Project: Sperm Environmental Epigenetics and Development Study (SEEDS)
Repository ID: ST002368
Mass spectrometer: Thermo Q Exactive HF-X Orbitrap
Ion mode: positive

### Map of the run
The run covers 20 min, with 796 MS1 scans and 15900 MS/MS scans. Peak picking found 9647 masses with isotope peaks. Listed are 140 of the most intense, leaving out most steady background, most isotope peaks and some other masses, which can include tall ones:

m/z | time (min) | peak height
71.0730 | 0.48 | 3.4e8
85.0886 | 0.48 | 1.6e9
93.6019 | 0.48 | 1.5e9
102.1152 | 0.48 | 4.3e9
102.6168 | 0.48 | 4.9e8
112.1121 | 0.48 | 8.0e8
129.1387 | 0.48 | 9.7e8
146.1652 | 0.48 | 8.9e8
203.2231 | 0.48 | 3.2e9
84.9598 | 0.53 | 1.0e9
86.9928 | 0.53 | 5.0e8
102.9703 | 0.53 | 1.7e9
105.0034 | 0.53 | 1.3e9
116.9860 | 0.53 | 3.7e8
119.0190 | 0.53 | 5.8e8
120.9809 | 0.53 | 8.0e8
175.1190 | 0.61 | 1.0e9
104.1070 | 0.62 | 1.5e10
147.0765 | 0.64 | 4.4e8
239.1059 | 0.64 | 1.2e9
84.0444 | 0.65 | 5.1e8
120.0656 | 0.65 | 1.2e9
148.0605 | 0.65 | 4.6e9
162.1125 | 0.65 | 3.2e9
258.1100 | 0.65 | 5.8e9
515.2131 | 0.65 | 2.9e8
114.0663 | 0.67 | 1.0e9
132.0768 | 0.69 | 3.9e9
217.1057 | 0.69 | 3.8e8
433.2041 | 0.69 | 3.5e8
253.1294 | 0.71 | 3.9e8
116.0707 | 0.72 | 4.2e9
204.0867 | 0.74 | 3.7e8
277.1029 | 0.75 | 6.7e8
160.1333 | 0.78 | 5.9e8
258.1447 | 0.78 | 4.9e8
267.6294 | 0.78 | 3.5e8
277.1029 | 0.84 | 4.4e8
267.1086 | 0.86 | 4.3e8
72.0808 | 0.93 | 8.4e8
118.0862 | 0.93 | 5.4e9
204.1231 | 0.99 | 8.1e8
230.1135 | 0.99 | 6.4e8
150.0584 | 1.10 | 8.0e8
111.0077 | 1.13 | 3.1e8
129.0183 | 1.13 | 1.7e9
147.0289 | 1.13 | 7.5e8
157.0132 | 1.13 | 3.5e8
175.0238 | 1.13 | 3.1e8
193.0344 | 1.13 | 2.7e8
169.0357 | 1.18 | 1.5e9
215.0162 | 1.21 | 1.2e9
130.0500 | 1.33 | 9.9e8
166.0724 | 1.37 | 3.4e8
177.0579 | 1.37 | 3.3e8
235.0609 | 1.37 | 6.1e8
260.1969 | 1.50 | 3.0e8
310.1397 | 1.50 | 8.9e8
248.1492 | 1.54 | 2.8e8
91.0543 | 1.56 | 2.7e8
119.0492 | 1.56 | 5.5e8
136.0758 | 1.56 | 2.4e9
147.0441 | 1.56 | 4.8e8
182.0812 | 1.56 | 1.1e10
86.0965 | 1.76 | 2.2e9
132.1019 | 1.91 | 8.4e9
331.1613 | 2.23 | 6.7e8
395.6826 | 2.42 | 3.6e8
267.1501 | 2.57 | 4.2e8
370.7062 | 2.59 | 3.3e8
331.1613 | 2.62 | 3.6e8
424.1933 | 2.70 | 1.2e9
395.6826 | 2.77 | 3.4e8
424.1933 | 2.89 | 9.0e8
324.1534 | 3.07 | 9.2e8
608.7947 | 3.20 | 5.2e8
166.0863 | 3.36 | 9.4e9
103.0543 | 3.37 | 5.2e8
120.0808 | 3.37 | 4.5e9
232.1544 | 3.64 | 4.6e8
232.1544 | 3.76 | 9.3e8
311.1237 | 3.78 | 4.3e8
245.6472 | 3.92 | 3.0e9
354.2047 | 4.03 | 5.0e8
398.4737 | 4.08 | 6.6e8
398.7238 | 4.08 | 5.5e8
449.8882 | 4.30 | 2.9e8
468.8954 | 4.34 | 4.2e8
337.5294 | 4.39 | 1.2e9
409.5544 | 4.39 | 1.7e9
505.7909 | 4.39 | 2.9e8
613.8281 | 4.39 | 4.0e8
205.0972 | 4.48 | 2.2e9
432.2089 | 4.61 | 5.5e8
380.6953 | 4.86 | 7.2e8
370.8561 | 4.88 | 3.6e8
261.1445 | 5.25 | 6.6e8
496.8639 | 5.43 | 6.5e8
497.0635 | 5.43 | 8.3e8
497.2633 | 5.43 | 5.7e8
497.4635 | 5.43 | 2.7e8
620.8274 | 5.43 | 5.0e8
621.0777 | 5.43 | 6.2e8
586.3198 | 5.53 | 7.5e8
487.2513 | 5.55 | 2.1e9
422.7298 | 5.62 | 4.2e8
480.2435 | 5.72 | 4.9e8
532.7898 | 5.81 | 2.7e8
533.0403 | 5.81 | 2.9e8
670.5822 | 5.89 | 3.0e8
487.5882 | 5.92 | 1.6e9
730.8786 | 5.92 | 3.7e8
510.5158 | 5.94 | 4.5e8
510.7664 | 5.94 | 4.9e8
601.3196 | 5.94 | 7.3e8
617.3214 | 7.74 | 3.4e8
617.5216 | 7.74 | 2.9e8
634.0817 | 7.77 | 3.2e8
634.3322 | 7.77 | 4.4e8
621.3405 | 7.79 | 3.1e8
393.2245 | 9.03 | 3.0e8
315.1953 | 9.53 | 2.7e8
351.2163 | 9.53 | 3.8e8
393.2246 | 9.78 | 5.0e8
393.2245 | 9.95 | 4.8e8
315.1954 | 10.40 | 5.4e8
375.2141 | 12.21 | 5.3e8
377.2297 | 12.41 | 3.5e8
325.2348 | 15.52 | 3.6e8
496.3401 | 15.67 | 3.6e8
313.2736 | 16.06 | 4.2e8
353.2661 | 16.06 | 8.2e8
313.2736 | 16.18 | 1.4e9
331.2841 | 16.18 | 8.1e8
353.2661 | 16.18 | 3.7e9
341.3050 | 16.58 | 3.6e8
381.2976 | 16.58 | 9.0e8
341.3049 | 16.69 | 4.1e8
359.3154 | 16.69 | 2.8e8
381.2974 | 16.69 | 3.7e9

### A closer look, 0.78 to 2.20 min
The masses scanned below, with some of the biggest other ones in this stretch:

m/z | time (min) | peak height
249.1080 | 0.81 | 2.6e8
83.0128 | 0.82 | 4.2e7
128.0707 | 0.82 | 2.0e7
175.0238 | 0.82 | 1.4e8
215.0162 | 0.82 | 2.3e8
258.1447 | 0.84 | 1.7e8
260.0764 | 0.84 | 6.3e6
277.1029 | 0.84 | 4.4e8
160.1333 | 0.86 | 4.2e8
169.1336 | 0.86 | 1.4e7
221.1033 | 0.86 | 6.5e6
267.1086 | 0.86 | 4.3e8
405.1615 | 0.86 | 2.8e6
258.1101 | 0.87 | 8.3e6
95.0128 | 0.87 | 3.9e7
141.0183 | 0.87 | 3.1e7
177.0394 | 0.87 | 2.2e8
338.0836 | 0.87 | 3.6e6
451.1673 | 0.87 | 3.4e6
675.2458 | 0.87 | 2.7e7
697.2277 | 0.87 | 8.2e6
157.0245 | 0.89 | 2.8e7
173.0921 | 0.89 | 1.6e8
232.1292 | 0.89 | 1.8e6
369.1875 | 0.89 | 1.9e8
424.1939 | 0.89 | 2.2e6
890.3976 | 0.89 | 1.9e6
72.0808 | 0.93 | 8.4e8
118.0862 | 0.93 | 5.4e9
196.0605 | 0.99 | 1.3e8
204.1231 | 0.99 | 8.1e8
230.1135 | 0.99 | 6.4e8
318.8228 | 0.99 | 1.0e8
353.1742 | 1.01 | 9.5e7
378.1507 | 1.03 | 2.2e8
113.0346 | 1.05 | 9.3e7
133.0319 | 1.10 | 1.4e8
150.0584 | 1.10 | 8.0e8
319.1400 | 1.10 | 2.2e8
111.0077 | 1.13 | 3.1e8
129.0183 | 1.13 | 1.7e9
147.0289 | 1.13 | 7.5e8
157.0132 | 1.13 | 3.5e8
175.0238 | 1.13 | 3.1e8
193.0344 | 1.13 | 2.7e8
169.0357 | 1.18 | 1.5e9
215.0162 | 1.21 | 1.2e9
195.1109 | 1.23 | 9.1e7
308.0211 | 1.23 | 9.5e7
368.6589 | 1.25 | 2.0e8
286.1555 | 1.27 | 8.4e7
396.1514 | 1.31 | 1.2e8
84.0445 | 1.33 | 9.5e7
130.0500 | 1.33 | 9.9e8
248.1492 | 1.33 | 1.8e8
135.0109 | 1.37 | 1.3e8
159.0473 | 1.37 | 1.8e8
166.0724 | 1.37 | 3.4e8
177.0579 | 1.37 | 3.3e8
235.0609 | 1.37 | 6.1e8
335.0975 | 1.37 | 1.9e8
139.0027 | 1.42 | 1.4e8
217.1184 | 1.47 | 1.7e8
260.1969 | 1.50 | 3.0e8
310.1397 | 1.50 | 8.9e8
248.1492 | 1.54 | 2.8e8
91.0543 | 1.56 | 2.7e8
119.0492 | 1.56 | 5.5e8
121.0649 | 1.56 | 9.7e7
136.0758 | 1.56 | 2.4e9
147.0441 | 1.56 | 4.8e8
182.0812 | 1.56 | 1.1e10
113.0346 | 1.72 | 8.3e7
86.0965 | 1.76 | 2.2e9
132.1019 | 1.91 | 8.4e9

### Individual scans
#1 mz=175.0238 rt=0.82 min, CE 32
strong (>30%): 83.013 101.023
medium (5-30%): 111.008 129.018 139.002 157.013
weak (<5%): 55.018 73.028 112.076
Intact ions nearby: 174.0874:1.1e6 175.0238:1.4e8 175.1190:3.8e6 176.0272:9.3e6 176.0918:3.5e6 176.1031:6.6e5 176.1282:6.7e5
The ion is C6H7O6+. (p = 1.00).
Fragment ions:
- 83.013 C4H3O2+ loss of C2H4O4
- 101.023 C4H5O3+ loss of C2H2O3
- 111.008 C5H3O3+ loss of CH2O2 + H2O
- 129.018 C5H5O4+ loss of CH2O2
- 157.013 C6H5O5+ loss of H2O

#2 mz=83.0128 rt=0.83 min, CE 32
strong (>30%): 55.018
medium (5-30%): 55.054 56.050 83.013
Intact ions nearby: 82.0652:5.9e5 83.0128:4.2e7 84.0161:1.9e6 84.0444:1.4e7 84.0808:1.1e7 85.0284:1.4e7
Comes out with scan 1, which has this ion among its fragments, so it may be a piece formed before the scan. From this scan alone: The ion is C4H3O2+. (p = 1.00).
Fragment ions:
- 55.018 C3H3O+ loss of CO
- 83.013 precursor

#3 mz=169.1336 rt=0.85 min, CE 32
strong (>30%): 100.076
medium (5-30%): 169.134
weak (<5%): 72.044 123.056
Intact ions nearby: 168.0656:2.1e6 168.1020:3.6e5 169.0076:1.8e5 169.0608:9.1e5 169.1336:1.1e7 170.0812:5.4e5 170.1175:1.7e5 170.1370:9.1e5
The ion is C9H17N2O+. (p = 0.99).
Fragment ions:
- 100.076 C5H10NO+ loss of C4H7N
- 169.134 precursor

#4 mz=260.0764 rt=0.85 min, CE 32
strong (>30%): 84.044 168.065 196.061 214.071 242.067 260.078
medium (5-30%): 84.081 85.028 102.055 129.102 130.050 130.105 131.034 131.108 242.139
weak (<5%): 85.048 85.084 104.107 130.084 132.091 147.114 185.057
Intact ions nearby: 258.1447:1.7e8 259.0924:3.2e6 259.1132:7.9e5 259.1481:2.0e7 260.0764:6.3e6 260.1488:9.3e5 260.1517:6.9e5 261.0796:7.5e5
Ion C10H14NO7+, likely [M+H]+ of C10H13NO7; structure open. (p = 0.85). Likely class: Carboxylic acids and derivatives.
Fragment ions:
- 84.044 C4H6NO+
- 84.081 C5H10N+
- 85.028 C4H5O2+
- 102.055 C4H8NO2+
- 130.050 C5H8NO3+
- 131.034 C5H7O4+
- 168.065 C8H10NO3+ loss of C2H4O4
- 196.061 C9H10NO4+ loss of CH2O2 + H2O
- 214.071 C9H12NO5+ loss of CH2O2
- 242.067 C10H12NO6+ loss of H2O
- 260.078 precursor
Chance of each structure:
- O=C(O)CCC(C(=O)O)N1C(=O)CCC1C(=O)O as [M+H]+ (in silico) (0.13)
- 2-(1,3-dicarboxypropylamino)pentanedioic acid, O=C(O)CCC(NC(CCC(=O)O)C(=O)O)C(=O)O as [M+H-H2O]+ (0.05)
- something else (0.82)

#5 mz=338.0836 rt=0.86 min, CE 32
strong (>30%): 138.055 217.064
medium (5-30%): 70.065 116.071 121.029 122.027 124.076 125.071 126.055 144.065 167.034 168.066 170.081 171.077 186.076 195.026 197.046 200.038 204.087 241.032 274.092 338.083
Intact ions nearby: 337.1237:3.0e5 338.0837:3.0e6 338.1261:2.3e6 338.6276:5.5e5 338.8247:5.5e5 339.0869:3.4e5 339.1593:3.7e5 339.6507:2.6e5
Ion C11H20N3O5S2+, likely [M+H]+ of C11H19N3O5S2; structure open. (p = 0.98). Likely class: Carboxylic acids and derivatives.
Fragment ions:
- 70.065 C4H8N+
- 116.071 C5H10NO2+
- 121.029 C7H5O2+
- 122.027 C3H8NO2S+
- 124.076 C7H10NO+
- 125.071 C6H9N2O+
- 126.055 C6H8NO2+
- 138.055 C7H8NO2+
- 144.065 C6H10NO3+
- 167.034 C8H7O4+
- 168.066 C8H10NO3+
- 170.081 C8H12NO3+
- 171.077 C7H11N2O3+
- 186.076 C8H12NO4+
- 195.026 C5H11N2O2S2+
- 197.046 C10H13S2+
- 200.038 C8H10NO3S+
- 217.064 C8H13N2O3S+
- 241.032 C6H13N2O4S2+ loss of C5H7NO
- 338.083 precursor
Chance of each structure for C11H19N3O5S2 [M+H]+:
- NC(CSSCC(N)C(=O)N1CCCC1C(=O)O)C(=O)O (in silico) (0.22)
- something else (0.78)

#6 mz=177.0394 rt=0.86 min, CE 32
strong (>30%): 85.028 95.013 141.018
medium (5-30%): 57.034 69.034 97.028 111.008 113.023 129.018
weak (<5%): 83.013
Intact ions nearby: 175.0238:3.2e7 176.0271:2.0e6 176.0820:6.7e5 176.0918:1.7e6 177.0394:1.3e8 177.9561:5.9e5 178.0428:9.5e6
C6H8O6, seen as [M+H]+. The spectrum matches Ascorbic acid, O=C1OC(C(O)CO)C(O)=C1O (MSI level 2). Could also be OCC(O)c1oc(O)c(O)c1O.
Fragment ions:
- 57.034 C3H5O+
- 69.034 C4H5O+
- 83.013 C4H3O2+ loss of C2H6O4
- 85.028 C4H5O2+ loss of C2H4O4
- 95.013 C5H3O2+
- 97.028 C5H5O2+ loss of CH4O4
- 111.008 C5H3O3+
- 113.023 C5H5O3+ loss of CH2O2 + H2O
- 129.018 C5H5O4+ loss of CH4O2
- 141.018 C6H5O4+ loss of 2 H2O

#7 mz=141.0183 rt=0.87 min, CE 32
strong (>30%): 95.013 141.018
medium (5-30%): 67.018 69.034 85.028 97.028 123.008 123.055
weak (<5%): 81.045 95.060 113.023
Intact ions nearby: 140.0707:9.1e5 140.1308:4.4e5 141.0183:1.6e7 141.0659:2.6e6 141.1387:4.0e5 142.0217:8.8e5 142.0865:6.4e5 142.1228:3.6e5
Appears at about the same time as scan 6, and the two masses fit one molecule, C6H8O6, as [M+H]+ there and [M+H-2H2O]+ here. So this ion is probably C6H5O4+.
Fragment ions:
- 67.018 C4H3O+ loss of C2H2O3
- 69.034 C4H5O+ loss of C2O3
- 85.028 C4H5O2+ loss of C2O2
- 95.013 C5H3O2+ loss of CH2O2
- 97.028 C5H5O2+ loss of CO2
- 141.018 precursor

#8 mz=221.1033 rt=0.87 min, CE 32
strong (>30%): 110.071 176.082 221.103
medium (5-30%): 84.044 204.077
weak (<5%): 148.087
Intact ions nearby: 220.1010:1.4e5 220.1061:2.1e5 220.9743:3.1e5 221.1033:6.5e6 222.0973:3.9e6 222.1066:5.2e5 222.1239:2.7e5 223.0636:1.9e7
The ion is C10H13N4O2+. (p = 1.00). Likely class: Carboxylic acids and derivatives.
Fragment ions:
- 84.044 C4H6NO+
- 110.071 C5H8N3+
- 148.087 C8H10N3+ loss of C2H3NO2
- 176.082 C9H10N3O+ loss of CH3NO
- 204.077 C10H10N3O2+ loss of NH3
- 221.103 precursor

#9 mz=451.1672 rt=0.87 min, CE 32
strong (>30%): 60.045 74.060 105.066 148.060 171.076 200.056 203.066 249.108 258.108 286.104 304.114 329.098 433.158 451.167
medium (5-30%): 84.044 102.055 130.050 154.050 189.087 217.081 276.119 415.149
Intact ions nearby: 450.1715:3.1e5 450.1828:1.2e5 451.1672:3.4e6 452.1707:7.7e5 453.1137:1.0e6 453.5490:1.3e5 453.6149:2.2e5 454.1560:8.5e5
Ion C16H27N4O11+, likely [M+H]+ of C16H26N4O11; structure open. (p = 1.00).
Fragment ions:
- 60.045 C2H6NO+
- 74.060 C3H8NO+
- 84.044 C4H6NO+
- 102.055 C4H8NO2+
- 105.066 C3H9N2O2+
- 130.050 C5H8NO3+
- 148.060 C5H10NO4+
- 154.050 C7H8NO3+
- 171.076 C7H11N2O3+
- 189.087 C7H13N2O4+
- 200.056 C8H10NO5+
- 203.066 C7H11N2O5+
- 217.081 C8H13N2O5+
- 249.108 C9H17N2O6+
- 258.108 C10H16N3O5+
- 276.119 C10H18N3O6+
- 286.104 C11H16N3O6+
- 304.114 C11H18N3O7+
- 329.098 C13H17N2O8+
- 433.158 C16H25N4O10+ loss of H2O
- 451.167 precursor
Chance of each structure for C16H26N4O11 [M+H]+:
- CC(O)C(NC(=O)C(CC(=O)O)NC(=O)C(N)CO)C(=O)NC(CCC(=O)O)C(=O)O (in silico) (0.20)
- something else (0.80)

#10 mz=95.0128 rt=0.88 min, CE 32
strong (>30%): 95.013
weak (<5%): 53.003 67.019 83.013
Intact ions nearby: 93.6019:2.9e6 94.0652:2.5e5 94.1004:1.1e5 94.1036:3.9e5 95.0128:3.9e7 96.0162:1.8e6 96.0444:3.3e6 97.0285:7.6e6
Appears at about the same time as scan 6, whose fragments include this mass, so it may be a piece broken off in the ion source. From this scan alone: The ion is C5H3O2+. Possibly formed in the source. (p = 0.98).
Fragment ions:
- 53.003 C3HO+ loss of C2H2O
- 67.019 C4H3O+ loss of CO
- 95.013 precursor

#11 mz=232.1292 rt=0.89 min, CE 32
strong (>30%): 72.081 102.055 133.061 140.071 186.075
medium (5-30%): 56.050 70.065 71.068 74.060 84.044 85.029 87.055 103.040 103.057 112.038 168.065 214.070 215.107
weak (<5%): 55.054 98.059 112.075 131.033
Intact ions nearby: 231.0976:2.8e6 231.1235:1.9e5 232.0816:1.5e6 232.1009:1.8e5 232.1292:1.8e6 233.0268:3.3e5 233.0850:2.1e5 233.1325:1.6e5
Ion C9H18N3O4+, likely [M+H]+ of C9H17N3O4; structure open. (p = 1.00). Likely class: Carboxylic acids and derivatives.
Fragment ions:
- 55.054 C4H7+
- 56.050 C3H6N+
- 70.065 C4H8N+
- 72.081 C4H10N+
- 74.060 C3H8NO+
- 84.044 C4H6NO+
- 85.029 C4H5O2+
- 87.055 C3H7N2O+
- 102.055 C4H8NO2+
- 133.061 C4H9N2O3+ loss of C5H9NO
- 140.071 C7H10NO2+ loss of C2H8N2O2
- 168.065 C8H10NO3+
Chance of each structure for C9H17N3O4 [M+H]+:
- H-Val-Asn-OH, CC(C)C(N)C(=O)NC(CC(N)=O)C(=O)O (0.28)
- something else (0.72)

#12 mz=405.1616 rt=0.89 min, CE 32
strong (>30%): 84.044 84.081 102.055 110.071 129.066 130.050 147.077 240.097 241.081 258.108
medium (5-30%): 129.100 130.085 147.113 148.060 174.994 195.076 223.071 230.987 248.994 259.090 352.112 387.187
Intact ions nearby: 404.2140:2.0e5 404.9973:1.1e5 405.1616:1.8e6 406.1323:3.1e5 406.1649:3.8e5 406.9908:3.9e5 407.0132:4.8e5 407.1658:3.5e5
Ion C15H25N4O9+, likely [M+H]+ of C15H24N4O9; structure open. (p = 0.97).
Fragment ions:
- 84.044 C4H6NO+
- 84.081 C5H10N+
- 102.055 C4H8NO2+
- 110.071 C5H8N3+
- 129.066 C5H9N2O2+
- 130.050 C5H8NO3+
- 147.077 C5H11N2O3+
- 147.113 C6H15N2O2+
- 148.060 C5H10NO4+
- 195.076 C9H11N2O3+
- 223.071 C10H11N2O4+
- 240.097 C10H14N3O4+
- 241.081 C10H13N2O5+

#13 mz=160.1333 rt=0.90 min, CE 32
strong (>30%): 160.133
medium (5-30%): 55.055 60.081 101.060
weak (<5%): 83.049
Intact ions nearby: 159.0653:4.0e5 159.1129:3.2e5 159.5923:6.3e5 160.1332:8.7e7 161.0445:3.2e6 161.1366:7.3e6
The ion is C8H18NO2+. (p = 1.00).
Fragment ions:
- 55.055 C4H7+
- 60.081 C3H10N+
- 83.049 C5H7O+
- 101.060 C5H9O2+ loss of C3H9N
- 160.133 precursor

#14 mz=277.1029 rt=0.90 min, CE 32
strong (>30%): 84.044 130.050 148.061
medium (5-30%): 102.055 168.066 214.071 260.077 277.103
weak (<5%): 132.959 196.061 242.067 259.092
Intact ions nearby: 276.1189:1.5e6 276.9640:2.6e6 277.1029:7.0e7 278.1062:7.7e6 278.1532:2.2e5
Level 2: .gamma.-Glutamyl-L-glutamic Acid | C10H16N2O7 | [M+H]+ | NC(CCC(=O)NC(CCC(=O)O)C(=O)O)C(=O)O.
Fragment ions:
- 84.044 C4H6NO+
- 102.055 C4H8NO2+
- 130.050 C5H8NO3+
- 148.061 C5H10NO4+
- 168.066 C8H10NO3+
- 196.061 C9H10NO4+
- 214.071 C9H12NO5+ loss of CH5NO2
- 242.067 C10H12NO6+ loss of H2O + NH3
- 260.077 C10H14NO7+ loss of NH3
- 277.103 precursor

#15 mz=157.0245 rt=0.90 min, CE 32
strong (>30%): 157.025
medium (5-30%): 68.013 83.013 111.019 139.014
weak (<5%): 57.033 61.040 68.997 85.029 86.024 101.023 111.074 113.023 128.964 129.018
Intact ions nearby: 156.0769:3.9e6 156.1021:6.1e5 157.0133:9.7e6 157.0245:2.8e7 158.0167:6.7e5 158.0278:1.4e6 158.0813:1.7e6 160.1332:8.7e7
Level 3: C5H4N2O4 | [M+H]+ | Orotic acid or isomer | O=C(O)c1cc(O)nc(O)n1. (Organoheterocyclic compounds > Diazines).
Fragment ions:
- 68.013 C3H2NO+ loss of C2H3NO3
- 68.997 C3HO2+ loss of C2H4N2O2
- 86.024 C3H4NO2+ loss of C2HNO2
- 111.019 C4H3N2O2+ loss of CH2O2
- 139.014 C5H3N2O3+ loss of H2O
- 157.025 precursor

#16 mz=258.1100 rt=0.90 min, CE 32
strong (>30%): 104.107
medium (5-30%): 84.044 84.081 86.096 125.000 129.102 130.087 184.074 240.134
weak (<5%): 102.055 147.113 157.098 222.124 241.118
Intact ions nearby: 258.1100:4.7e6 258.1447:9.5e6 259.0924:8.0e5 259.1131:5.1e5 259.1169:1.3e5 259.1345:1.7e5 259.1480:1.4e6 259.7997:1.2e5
The ion is C8H21NO6P+. (p = 0.99).
Fragment ions:
- 84.044 C4H6NO+
- 84.081 C5H10N+
- 86.096 C5H12N+
- 104.107 C5H14NO+
- 125.000 C2H6O4P+
- 130.087 C6H12NO2+
- 184.074 C5H15NO4P+ loss of C3H6O2

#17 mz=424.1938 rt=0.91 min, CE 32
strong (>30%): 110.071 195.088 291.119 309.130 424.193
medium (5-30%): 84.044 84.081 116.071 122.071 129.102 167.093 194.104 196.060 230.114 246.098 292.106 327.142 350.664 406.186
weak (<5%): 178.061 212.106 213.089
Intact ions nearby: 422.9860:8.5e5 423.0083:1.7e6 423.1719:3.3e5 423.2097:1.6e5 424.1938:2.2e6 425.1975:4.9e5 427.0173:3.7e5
Tentative composition C17H26N7O6+. (p = 0.85).
Fragment ions:
- 84.044 C4H6NO+
- 84.081 C5H10N+
- 110.071 C5H8N3+
- 116.071 C5H10NO2+
- 122.071 C6H8N3+
- 129.102 C6H13N2O+
- 167.093 C7H11N4O+
- 178.061 C8H8N3O2+
- 194.104 C8H12N5O+
- 195.088 C8H11N4O2+
- 196.060 C9H10NO4+
- 213.089 C10H9N6+
- 246.098 C11H12N5O2+
- 291.119 C12H15N6O3+
- 309.130 C12H17N6O4+
- 327.142 C12H19N6O5+ loss of C5H7NO
- 424.193 precursor
Chance of each structure for C17H25N7O6 [M+H]+:
- NC(=O)CC(NC(=O)CNC(=O)C(N)Cc1cnc[nH]1)C(=O)N1CCCC1C(=O)O (in silico) (0.11)
- NCC(=O)NC(Cc1cnc[nH]1)C(=O)NC(CC(N)=O)C(=O)N1CCCC1C(=O)O (in silico) (0.03)
- something else (0.86)

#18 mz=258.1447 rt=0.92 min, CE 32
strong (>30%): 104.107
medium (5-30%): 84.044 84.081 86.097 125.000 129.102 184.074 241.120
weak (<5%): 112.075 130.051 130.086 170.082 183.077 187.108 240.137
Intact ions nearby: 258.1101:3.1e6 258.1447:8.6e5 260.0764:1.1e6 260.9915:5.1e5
The ion is C11H20N3O4+. (p = 0.95). Likely class: Carboxylic acids and derivatives.
Fragment ions:
- 84.044 C4H6NO+
- 84.081 C5H10N+
- 86.097 C5H12N+
- 104.107 C5H14NO+
- 129.102 C6H13N2O+

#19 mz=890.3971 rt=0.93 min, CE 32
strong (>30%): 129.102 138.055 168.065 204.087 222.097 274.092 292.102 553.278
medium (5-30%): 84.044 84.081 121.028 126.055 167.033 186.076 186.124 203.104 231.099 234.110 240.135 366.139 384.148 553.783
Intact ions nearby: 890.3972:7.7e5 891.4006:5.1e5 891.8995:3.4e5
Low-mass fragments fit 138.055 C7H8NO2+, 129.102 C6H13N2O+, 126.055 C6H8NO2+, 84.081 C5H10N+, 84.044 C4H6NO+. Commonly read as 84.081 (lysine or pipecolate immonium), though other structures fit.

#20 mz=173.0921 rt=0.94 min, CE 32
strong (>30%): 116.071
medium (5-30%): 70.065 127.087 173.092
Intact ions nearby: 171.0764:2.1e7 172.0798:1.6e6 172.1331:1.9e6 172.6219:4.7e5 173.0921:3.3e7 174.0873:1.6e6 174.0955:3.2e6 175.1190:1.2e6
Tentatively Glycyl-L-proline, NCC(=O)N1CCCC1C(=O)O or a related isomer (C7H12N2O3, [M+H]+). (p = 0.66). Likely class: Carboxylic acids and derivatives.
Fragment ions:
- 70.065 C4H8N+
- 116.071 C5H10NO2+ loss of C2H3NO
- 127.087 C6H11N2O+ loss of CH2O2
- 173.092 precursor
Chance of each structure for C7H12N2O3 [M+H]+:
- Glycyl-L-proline, NCC(=O)N1CCCC1C(=O)O (0.45)
- something else (0.55)

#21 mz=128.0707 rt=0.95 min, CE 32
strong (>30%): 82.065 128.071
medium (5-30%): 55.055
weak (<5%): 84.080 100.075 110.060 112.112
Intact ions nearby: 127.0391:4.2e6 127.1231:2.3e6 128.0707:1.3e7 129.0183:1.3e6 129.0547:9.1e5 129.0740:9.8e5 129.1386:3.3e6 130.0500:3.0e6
The ion is C6H10NO2+. (p = 1.00).
Fragment ions:
- 55.055 C4H7+ loss of C2H3NO2
- 82.065 C5H8N+ loss of CH2O2
- 128.071 precursor

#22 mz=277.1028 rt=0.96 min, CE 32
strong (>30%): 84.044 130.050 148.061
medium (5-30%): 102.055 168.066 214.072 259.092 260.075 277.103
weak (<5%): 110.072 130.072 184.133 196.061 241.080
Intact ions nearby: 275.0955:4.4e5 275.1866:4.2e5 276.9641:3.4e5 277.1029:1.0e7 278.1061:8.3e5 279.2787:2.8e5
.gamma.-Glutamyl-L-glutamic Acid, C10H16N2O7, [M+H]+, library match (level 2). SMILES NC(CCC(=O)NC(CCC(=O)O)C(=O)O)C(=O)O.
Fragment ions:
- 84.044 C4H6NO+
- 102.055 C4H8NO2+
- 130.050 C5H8NO3+
- 148.061 C5H10NO4+
- 168.066 C8H10NO3+
- 196.061 C9H10NO4+
- 214.072 C9H12NO5+ loss of CH5NO2
- 259.092 C10H15N2O6+ loss of H2O
- 277.103 precursor

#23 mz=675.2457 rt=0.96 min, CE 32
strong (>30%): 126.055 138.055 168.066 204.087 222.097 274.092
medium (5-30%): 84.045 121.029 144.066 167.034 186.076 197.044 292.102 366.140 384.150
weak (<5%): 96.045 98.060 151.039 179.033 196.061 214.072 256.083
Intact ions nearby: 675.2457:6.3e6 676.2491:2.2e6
C25H42N2O19, seen as [M+H]+. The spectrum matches 3'-SLN, CC(=O)NC1C(O)OC(CO)C(OC2OC(CO)C(O)C(OC3(C(=O)O)CC(O)C(NC(C)=O)C(C(O)C(O)CO)O3)C2O)C1O (MSI level 2). The isomer 6'-SLN (CC(=O)NC1C(O)OC(CO)C(OC2OC(COC3(C(=O)O)CC(O)C(NC(C)=O)C(C(O)C(O)CO)O3)C(O)C(O)C2O)C1O) fits about as well. Class: Organic oxygen compounds / Organooxygen compounds.
Fragment ions:
- 84.045 C4H6NO+
- 96.045 C5H6NO+
- 98.060 C5H8NO+
- 121.029 C7H5O2+
- 126.055 C6H8NO2+
- 138.055 C7H8NO2+
- 144.066 C6H10NO3+
- 151.039 C8H7O3+
- 167.034 C8H7O4+
- 168.066 C8H10NO3+
- 179.033 C9H7O4+
- 186.076 C8H12NO4+
- 196.061 C9H10NO4+
- 197.044 C9H9O5+
- 204.087 C8H14NO5+
- 222.097 C8H16NO6+
- 274.092 C11H16NO7+
- 292.102 C11H18NO8+
- 366.140 C14H24NO10+

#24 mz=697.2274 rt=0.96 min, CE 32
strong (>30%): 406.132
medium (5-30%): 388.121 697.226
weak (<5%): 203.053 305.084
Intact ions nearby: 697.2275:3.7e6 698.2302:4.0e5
Comes out with scan 23, and the two masses fit one molecule, C25H42N2O19, as [M+H]+ there and [M+Na]+ here. That would make the ion C25H42N2NaO19+.
Fragment ions:
- 388.121 C14H23NNaO10+
- 406.132 C14H25NNaO11+
- 697.226 precursor
Chance of each structure for C25H42N2O19 [M+Na]+:
- CC(=O)NC1C(O)OC(COC2(C(=O)O)CC(O)C(NC(C)=O)C(C(O)C(O)CO)O2)C(OC2OC(CO)C(O)C(O)C2O)C1O (0.07)
- 3'-SLN, CC(=O)NC1C(O)OC(CO)C(OC2OC(CO)C(O)C(OC3(C(=O)O)CC(O)C(NC(C)=O)C(C(O)C(O)CO)O3)C2O)C1O (0.07)
- CC(=O)NC1C(O)OC(CO)C(OC2OC(CO)C(OC3(C(=O)O)CC(O)C(NC(C)=O)C(C(O)C(O)CO)O3)C(O)C2O)C1O (0.07)
- 6'-SLN, CC(=O)NC1C(O)OC(CO)C(OC2OC(COC3(C(=O)O)CC(O)C(NC(C)=O)C(C(O)C(O)CO)O3)C(O)C(O)C2O)C1O (0.06)
- Adgggg, CC(=O)NC1C(O)CC(OC2C(O)C(CO)OC(OC3C(O)C(CO)OC(O)C3NC(C)=O)C2O)(C(=O)O)OC1C(O)C(O)CO (0.04)
- something else (0.69)

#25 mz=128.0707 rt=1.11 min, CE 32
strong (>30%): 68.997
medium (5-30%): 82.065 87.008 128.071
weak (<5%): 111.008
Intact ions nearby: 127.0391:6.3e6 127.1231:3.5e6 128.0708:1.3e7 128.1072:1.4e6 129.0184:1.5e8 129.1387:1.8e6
Ion C6H10NO2+, likely [M+H]+ of C6H9NO2; structure open. (p = 0.85).
Fragment ions:
- 68.997 C3HO2+ loss of C3H9N
- 82.065 C5H8N+ loss of CH2O2
- 128.071 precursor

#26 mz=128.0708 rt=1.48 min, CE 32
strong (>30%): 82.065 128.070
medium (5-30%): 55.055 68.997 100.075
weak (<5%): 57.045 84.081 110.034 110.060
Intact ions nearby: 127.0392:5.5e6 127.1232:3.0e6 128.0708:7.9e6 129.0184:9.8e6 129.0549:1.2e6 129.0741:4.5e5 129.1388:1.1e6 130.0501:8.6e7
The ion is C6H10NO2+. (p = 1.00).
Fragment ions:
- 55.055 C4H7+ loss of C2H3NO2
- 68.997 C3HO2+ loss of C3H9N
- 82.065 C5H8N+ loss of CH2O2
- 100.075 C5H10NO+ loss of CO
- 110.060 C6H8NO+ loss of H2O
- 128.070 precursor

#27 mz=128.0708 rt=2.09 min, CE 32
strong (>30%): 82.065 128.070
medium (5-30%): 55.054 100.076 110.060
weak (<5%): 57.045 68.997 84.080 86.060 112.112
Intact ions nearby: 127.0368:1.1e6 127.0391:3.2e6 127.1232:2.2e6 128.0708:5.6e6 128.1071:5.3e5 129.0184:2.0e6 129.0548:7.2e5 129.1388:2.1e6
The ion is C6H10NO2+. (p = 1.00).
Fragment ions:
- 55.054 C4H7+ loss of C2H3NO2
- 68.997 C3HO2+ loss of C3H9N
- 82.065 C5H8N+ loss of CH2O2
- 100.076 C5H10NO+ loss of CO
- 110.060 C6H8NO+ loss of H2O
- 128.070 precursor
Chance of each structure:
- O=C(O)C1=NCCCC1 as [M+H]+ (0.25)
- Isoguvacine, O=C(O)C1=CCNCC1 as [M+H]+ (0.07)
- O=C(O)C1CCC(O)CN1 as [M+H-H2O]+ (0.04)
- 4-Methylene-proline, C=C1CNC(C(=O)O)C1 as [M+H]+ (0.04)
- something else (0.60)

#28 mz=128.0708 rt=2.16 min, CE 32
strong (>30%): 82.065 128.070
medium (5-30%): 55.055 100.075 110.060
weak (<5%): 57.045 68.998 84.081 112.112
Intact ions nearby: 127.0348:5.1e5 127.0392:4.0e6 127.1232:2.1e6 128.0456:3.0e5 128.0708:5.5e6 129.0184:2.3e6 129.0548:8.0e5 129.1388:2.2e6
The ion is C6H10NO2+. (p = 1.00).
Fragment ions:
- 55.055 C4H7+ loss of C2H3NO2
- 68.998 C3HO2+ loss of C3H9N
- 82.065 C5H8N+ loss of CH2O2
- 100.075 C5H10NO+ loss of CO
- 110.060 C6H8NO+ loss of H2O
- 128.070 precursor

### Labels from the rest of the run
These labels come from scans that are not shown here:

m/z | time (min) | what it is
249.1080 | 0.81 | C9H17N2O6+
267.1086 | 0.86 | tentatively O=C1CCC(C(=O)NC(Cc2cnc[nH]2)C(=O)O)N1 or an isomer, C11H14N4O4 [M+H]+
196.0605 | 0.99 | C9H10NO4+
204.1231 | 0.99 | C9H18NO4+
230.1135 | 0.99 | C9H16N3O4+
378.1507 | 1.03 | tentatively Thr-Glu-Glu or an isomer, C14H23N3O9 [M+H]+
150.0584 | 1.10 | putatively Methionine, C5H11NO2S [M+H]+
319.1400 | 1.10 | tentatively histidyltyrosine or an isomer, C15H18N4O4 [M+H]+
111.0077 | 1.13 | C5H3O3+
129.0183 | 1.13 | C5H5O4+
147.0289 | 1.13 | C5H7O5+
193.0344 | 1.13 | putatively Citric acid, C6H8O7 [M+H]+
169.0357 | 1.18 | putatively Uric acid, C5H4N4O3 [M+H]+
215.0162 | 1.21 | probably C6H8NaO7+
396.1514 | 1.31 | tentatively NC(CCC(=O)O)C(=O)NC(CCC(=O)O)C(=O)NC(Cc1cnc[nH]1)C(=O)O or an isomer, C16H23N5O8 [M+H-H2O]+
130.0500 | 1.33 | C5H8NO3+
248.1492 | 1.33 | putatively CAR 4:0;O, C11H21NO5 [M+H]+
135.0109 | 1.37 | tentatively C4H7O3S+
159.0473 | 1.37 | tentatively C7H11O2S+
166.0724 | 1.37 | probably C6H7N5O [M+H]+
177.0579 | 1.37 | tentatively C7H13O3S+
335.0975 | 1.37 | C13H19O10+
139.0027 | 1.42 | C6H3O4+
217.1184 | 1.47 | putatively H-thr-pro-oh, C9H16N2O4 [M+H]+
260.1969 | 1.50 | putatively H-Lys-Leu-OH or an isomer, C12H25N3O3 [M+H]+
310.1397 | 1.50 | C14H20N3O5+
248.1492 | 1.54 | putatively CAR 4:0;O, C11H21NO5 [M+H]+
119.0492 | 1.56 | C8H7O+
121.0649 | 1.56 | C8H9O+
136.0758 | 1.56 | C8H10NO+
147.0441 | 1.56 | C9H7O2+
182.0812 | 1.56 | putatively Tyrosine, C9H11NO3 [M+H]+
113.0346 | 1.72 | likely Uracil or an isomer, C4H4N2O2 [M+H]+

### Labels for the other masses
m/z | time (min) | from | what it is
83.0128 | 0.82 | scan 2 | C4H3O2+
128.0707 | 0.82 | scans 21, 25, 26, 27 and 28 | probably C6H9NO2 [M+H]+
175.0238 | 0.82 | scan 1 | C6H7O6+
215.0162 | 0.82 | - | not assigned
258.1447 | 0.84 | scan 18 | C11H20N3O4+
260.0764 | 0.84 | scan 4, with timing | probably [M+H-NH3]+ of the molecule that gives 277.1029 (putatively .gamma.-Glutamyl-L-glutamic Acid)
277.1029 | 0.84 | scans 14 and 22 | putatively .gamma.-Glutamyl-L-glutamic Acid, C10H16N2O7 [M+H]+
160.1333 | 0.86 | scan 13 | C8H18NO2+
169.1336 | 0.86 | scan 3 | C9H17N2O+
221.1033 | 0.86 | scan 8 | C10H13N4O2+
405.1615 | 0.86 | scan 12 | probably C15H24N4O9 [M+H]+
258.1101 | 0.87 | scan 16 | C8H21NO6P+
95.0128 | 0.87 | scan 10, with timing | C5H3O2+, probably an in-source fragment of the molecule that gives 177.0394 (putatively Ascorbic acid or an isomer)
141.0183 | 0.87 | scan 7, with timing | probably [M+H-2H2O]+ of the molecule that gives 177.0394 (putatively Ascorbic acid or an isomer)
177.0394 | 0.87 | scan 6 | putatively Ascorbic acid or an isomer, C6H8O6 [M+H]+
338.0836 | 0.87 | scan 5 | probably C11H19N3O5S2 [M+H]+
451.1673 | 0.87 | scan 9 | probably C16H26N4O11 [M+H]+
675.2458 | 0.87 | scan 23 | putatively 3'-SLN or an isomer, C25H42N2O19 [M+H]+
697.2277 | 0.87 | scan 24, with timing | probably [M+Na]+ of the molecule that gives 675.2458 (putatively 3'-SLN or an isomer)
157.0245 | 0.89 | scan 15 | tentatively Orotic acid or an isomer, C5H4N2O4 [M+H]+
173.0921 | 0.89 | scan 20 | tentatively Glycyl-L-proline or an isomer, C7H12N2O3 [M+H]+
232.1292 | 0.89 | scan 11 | probably C9H17N3O4 [M+H]+
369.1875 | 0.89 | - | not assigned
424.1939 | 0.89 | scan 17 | tentatively C17H26N7O6+
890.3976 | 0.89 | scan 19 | not assigned
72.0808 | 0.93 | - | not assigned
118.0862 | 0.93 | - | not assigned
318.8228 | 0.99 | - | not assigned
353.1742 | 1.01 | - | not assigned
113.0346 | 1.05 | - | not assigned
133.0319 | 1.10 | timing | probably [M+H-NH3]+ of the molecule that gives 150.0584 (putatively Methionine)
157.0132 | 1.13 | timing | probably [M+H-2H2O]+ of the molecule that gives 193.0344 (putatively Citric acid)
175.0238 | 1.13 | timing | probably [M+H-H2O]+ of the molecule that gives 193.0344 (putatively Citric acid)
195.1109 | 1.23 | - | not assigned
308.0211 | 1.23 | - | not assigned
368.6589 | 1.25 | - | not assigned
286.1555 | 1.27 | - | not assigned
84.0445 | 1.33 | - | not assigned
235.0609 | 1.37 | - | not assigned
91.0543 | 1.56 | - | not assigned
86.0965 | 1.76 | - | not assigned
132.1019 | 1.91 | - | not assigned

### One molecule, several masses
- At 0.84 min, 2 masses probably come from one molecule, putatively .gamma.-Glutamyl-L-glutamic Acid (C10H16N2O7): 277.1029 [M+H]+ and 260.0764 [M+H-NH3]+.
- At 0.87 min, 3 masses probably come from one molecule, putatively Ascorbic acid or an isomer (C6H8O6): 177.0394 [M+H]+, 141.0183 [M+H-2H2O]+ and 95.0128 fragment.
- At 0.87 min, 2 masses probably come from one molecule, putatively 3'-SLN or an isomer (C25H42N2O19): 675.2458 [M+H]+ and 697.2277 [M+Na]+.
- At 1.10 min, 2 masses probably come from one molecule, putatively Methionine (C5H11NO2S): 150.0584 [M+H]+ and 133.0319 [M+H-NH3]+.
- At 1.13 min, 3 masses probably come from one molecule, putatively Citric acid (C6H8O7): 193.0344 [M+H]+, 175.0238 [M+H-H2O]+ and 157.0132 [M+H-2H2O]+.